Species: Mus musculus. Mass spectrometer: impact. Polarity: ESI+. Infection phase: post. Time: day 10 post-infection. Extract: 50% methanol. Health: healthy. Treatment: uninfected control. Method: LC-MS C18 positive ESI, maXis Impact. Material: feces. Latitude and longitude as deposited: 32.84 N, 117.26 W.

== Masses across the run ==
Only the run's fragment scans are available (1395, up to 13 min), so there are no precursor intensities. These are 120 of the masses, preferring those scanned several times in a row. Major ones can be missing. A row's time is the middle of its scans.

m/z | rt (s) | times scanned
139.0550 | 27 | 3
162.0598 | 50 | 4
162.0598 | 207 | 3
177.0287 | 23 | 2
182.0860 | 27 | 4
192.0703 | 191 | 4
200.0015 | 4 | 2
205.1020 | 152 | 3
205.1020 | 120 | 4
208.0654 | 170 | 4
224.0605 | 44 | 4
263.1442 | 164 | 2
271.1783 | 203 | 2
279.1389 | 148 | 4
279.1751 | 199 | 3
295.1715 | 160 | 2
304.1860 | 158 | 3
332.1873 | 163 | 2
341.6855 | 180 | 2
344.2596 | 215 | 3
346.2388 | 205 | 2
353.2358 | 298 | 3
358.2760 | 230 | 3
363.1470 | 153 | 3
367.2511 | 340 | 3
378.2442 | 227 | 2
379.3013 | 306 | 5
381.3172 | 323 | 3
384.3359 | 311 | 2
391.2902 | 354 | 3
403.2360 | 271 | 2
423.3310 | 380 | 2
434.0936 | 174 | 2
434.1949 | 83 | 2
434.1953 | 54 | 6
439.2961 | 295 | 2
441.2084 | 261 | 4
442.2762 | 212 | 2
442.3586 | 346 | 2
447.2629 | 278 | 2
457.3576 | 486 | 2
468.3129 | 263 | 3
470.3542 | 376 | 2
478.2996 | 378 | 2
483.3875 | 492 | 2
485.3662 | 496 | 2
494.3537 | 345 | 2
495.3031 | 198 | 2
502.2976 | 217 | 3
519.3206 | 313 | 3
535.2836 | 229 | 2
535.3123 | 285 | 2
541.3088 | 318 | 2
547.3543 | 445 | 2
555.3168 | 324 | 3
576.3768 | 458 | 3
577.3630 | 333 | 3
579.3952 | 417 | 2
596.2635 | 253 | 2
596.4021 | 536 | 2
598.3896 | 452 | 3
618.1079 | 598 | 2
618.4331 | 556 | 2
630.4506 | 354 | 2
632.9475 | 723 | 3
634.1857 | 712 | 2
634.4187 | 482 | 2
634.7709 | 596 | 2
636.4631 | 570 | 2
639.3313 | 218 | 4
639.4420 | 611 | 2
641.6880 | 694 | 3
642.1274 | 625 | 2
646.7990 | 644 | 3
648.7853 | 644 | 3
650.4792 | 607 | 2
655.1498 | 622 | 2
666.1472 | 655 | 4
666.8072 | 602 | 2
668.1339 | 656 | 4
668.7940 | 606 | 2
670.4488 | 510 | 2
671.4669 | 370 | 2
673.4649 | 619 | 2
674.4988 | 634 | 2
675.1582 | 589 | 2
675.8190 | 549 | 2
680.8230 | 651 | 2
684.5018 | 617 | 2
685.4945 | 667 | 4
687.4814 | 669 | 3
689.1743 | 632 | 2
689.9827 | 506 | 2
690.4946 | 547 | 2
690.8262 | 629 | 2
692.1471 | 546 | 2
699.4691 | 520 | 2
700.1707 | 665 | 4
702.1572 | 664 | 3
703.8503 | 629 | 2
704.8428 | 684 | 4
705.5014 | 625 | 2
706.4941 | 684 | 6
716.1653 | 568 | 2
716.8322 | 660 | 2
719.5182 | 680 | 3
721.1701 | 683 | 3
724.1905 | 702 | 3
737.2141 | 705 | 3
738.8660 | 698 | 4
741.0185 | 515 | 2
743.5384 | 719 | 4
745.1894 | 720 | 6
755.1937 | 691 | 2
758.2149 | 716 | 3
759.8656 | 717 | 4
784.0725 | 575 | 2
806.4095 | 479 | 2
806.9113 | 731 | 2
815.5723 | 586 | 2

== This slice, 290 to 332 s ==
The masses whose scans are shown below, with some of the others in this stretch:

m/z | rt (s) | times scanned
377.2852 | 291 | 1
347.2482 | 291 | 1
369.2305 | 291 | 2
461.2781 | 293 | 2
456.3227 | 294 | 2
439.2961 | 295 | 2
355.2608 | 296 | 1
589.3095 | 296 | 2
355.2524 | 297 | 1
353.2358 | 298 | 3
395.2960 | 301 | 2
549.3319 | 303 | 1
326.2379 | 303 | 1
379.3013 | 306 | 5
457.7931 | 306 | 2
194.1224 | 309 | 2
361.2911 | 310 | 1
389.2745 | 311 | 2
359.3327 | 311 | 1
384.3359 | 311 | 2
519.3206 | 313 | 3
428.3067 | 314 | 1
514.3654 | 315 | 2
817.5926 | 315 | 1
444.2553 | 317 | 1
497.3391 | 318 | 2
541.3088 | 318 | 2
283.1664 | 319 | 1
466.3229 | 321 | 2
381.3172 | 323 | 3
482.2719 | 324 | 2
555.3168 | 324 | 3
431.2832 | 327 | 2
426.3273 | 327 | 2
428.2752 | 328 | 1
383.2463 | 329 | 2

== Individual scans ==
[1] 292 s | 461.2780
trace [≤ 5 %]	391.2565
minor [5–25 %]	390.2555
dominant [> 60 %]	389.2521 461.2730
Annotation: Tentative composition C21H42NaO9+. A better scan would help confirm this. Confidence 0.56.
Structure candidates for C21H42O9 [M+Na]+, most likely first:
CC(O)COC(C)COC(C)COC(C)COC(C)COC(C)COCCC(=O)O, p=0.13
CC(O)COC(C)COC(C)COC(C)COC(C)COC(C)COC(C)C(=O)O (in silico), p=0.06
not listed, p=0.81

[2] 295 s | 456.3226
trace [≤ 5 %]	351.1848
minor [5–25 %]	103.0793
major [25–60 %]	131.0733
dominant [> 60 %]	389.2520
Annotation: Tentative composition C21H46NO9+. A better scan would help confirm this.

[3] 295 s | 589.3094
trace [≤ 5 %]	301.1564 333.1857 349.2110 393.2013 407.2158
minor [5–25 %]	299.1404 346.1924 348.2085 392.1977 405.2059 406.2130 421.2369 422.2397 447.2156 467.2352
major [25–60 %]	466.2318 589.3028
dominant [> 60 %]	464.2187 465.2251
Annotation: Likely formula C33H40N4O6 ([M+H]+, ion C33H41N4O6+). Confidence 0.87.
Annotated peaks:
m/z 299.1404 C17H19N2O3+
m/z 346.1924 C22H24N3O+
m/z 348.2085 C22H26N3O+
m/z 392.1977 C23H26N3O3+ (C10H15NO3 lost)
m/z 406.2130 C24H28N3O3+ (C9H13NO3 lost)
m/z 447.2156 C28H31O5+ (C5H10N4O lost)
m/z 464.2187 C26H30N3O5+ (C7H11NO lost)
m/z 589.3028 precursor
Structure candidates for C33H40N4O6 [M+H]+, most likely first:
CC=C1C(=CC2=NC(=Cc3[nH]c(CC4NC(=O)C(CC)=C4C)c(C)c3CCC(=O)O)C(CCC(=O)O)=C2C)NC(=O)C1C (in silico), p=0.13
not listed, p=0.87

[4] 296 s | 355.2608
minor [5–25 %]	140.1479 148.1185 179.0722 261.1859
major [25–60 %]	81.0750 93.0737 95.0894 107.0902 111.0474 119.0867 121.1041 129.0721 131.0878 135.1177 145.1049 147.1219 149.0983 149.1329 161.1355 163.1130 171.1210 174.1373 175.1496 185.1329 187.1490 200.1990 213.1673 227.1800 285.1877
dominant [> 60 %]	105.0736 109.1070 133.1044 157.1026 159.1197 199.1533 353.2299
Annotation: No confident match or formula.

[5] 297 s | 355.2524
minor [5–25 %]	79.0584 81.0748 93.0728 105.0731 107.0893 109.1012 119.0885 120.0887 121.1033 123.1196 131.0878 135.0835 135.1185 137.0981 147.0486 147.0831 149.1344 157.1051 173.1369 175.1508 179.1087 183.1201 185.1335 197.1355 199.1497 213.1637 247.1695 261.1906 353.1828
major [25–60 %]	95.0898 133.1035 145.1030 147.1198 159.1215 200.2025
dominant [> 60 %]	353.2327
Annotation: Tentative composition C20H35O5+.

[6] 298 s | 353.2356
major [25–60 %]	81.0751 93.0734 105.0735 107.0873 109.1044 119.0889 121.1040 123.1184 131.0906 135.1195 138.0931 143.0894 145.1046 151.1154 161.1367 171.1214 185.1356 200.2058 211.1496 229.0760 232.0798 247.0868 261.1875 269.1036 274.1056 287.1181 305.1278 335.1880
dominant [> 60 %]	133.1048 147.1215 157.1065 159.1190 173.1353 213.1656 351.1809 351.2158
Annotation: Unassigned.

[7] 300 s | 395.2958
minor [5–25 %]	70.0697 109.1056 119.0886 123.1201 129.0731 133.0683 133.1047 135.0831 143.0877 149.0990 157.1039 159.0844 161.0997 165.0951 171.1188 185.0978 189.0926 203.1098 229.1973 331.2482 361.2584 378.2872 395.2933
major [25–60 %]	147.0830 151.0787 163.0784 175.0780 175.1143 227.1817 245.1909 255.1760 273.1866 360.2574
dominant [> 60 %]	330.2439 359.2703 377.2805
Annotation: Neutral losses: H2O + NH3 to 360.2574.

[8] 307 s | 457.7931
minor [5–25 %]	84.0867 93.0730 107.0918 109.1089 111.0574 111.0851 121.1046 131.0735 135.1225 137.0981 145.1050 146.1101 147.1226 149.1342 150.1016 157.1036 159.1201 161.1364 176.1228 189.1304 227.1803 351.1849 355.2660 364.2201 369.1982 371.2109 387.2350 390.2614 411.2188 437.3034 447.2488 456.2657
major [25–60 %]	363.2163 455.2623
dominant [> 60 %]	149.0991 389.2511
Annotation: No confident match or formula.

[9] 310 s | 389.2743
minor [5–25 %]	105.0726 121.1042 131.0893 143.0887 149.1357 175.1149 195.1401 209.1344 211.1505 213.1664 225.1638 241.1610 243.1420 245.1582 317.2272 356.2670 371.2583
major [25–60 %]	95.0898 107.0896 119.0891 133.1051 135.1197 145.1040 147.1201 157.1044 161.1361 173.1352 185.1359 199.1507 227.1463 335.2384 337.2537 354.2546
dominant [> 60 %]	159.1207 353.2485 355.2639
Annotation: Composition C24H37O4+; not identified further. Much of the strong signal is not assigned to this ion.

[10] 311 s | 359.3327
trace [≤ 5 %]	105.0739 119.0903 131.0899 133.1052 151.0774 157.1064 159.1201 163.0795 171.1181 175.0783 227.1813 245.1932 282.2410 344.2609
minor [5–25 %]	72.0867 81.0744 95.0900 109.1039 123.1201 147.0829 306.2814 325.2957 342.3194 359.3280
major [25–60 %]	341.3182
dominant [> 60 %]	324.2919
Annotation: Tentative composition C20H43N2O3+. Confidence 0.65.
Annotated peaks:
m/z 147.0829 C10H11O+
m/z 151.0774 C9H11O2+
m/z 306.2814 C20H36NO+ (2 H2O + NH3 lost)
m/z 324.2919 C20H38NO2+ (H2O + NH3 lost)
m/z 341.3182 C20H41N2O2+ (H2O lost)
m/z 359.3280 precursor
Structure candidates for C20H42N2O3 [M+H]+, most likely first:
NCCCCNC(=O)CCCCCCCCC(O)CCCCCCO (in silico), p=0.07
NCCCCNC(=O)CCCCCCCC(O)CCCCCCCO (in silico), p=0.06
not listed, p=0.87

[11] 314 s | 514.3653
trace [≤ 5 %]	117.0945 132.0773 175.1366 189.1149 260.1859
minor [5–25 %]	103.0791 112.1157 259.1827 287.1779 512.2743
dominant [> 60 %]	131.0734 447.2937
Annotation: Tentative composition C24H52NO10+. A better scan would help confirm this.

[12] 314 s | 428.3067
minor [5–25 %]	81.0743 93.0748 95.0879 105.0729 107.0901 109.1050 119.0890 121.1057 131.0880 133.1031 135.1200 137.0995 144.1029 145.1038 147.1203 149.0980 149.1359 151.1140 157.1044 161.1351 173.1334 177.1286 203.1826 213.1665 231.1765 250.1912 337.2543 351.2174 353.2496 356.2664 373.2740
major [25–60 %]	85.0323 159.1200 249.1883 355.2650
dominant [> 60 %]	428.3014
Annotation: No confident match or formula.

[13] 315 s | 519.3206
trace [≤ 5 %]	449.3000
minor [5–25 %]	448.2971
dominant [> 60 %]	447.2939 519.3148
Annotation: Likely formula C24H48O10 ([M+Na]+, ion C24H48NaO10+). Confidence 0.85.
Structure candidates for C24H48O10 [M+Na]+, most likely first:
CC(O)COC(C)COC(C)COC(C)COC(C)COC(C)COC(C)COCCC(=O)O, p=0.22
CC(O)COC(C)COC(C)COC(C)COC(C)COC(C)COC(C)COC(C)C(=O)O (in silico), p=0.04
CCCCCCCOCCOCCOCCOCCOCCOCCOCCOCCC(=O)O, p=0.03
CC(CO)OCC(C)OCC(C)OCC(C)OCC(C)OCC(C)OCC(C)OCCC(=O)O (in silico), p=0.03
not listed, p=0.68

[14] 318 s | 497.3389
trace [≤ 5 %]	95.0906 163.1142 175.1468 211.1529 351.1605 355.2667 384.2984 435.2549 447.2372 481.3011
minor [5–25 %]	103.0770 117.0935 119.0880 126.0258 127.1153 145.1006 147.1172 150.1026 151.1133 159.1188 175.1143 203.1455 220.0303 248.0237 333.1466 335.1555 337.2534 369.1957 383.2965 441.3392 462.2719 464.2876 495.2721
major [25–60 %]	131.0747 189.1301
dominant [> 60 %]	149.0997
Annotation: Appears at about the same time as scan 13, and the two masses fit one molecule, C24H48O10, as [M+Na]+ there and [M+H]+ here. Without that clue: Not annotated.

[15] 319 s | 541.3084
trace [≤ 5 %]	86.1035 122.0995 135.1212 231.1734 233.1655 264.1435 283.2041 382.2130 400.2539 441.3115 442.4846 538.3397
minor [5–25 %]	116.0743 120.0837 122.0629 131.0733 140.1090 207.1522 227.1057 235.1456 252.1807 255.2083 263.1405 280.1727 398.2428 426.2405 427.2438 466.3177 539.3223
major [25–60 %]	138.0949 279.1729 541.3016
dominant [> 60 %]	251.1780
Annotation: Likely formula C29H40N4O6 ([M+H]+, ion C29H41N4O6+). Confidence 0.71.
Annotated peaks:
m/z 140.1090 C8H14NO+
m/z 207.1522 C12H19N2O+
m/z 227.1057 C10H15N2O4+
m/z 231.1734 C11H23N2O3+
m/z 235.1456 C13H19N2O2+
m/z 251.1780 C14H23N2O2+
m/z 255.2083 C14H27N2O2+
m/z 263.1405 C14H19N2O3+
m/z 279.1729 C15H23N2O3+
m/z 280.1727 C19H22NO+
m/z 382.2130 C22H28N3O3+ (C7H13NO3 lost)
m/z 426.2405 C24H32N3O4+ (C5H9NO2 lost)
m/z 541.3016 precursor

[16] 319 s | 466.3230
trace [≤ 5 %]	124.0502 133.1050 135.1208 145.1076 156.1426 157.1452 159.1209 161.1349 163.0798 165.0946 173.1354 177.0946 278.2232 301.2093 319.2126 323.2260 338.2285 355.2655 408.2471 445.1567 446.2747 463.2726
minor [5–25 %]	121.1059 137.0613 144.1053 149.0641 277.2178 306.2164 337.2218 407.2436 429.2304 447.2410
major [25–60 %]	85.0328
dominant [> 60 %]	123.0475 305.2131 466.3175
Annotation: Composition C26H44NO6+; not identified further.

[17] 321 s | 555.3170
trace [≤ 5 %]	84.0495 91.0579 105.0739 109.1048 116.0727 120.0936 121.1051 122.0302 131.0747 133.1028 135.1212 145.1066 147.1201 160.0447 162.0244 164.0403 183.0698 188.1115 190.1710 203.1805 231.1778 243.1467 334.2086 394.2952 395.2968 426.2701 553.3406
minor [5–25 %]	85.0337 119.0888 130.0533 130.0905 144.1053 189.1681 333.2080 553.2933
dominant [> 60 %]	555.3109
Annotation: No annotation.

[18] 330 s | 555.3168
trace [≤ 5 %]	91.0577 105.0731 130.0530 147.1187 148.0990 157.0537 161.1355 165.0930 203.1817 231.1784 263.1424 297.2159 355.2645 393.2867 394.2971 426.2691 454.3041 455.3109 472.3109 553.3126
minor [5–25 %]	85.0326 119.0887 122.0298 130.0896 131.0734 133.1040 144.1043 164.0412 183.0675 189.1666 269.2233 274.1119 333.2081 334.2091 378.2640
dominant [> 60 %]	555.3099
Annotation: No confident match or formula.

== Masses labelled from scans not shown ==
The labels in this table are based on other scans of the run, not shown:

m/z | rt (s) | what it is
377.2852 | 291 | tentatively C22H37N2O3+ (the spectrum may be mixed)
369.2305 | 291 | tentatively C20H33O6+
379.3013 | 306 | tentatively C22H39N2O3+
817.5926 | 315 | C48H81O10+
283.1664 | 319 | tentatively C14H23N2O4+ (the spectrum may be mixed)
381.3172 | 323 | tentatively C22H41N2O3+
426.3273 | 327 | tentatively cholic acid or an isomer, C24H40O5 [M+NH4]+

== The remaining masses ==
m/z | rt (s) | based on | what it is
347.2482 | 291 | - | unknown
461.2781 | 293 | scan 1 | tentatively C21H42NaO9+
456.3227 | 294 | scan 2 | tentatively C21H46NO9+
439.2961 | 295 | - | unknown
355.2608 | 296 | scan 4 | unknown
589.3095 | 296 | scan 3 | probably C33H40N4O6 [M+H]+
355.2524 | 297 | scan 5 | tentatively C20H35O5+
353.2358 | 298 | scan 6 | unknown
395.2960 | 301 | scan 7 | unknown
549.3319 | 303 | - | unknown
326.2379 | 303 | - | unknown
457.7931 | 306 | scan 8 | unknown
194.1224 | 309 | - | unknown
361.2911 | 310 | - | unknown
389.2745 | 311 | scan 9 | probably C24H37O4+ (the spectrum may be mixed)
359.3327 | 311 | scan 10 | tentatively C20H43N2O3+
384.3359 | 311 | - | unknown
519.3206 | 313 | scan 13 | probably C24H48O10 [M+Na]+
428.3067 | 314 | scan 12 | unknown
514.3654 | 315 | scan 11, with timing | probably [M+NH4]+ of the molecule that gives 519.3206 (C24H48O10)
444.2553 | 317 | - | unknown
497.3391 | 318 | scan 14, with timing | probably [M+H]+ of the molecule that gives 519.3206 (C24H48O10)
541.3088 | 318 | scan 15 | probably C29H40N4O6 [M+H]+
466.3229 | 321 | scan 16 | probably C26H44NO6+
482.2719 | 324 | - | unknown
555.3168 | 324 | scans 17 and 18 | unknown
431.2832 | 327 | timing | probably [M+Na]+ of the molecule that gives 426.3273 (tentatively cholic acid or an isomer)
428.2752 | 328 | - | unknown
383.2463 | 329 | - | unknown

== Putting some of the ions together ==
- At 313 s, 3 masses probably come from one molecule, C24H48O10: 519.3206 [M+Na]+, 497.3391 [M+H]+ and 514.3654 [M+NH4]+.
- At 327 s, 2 masses probably come from one molecule, tentatively cholic acid or an isomer (C24H40O5): 426.3273 [M+NH4]+ and 431.2832 [M+Na]+.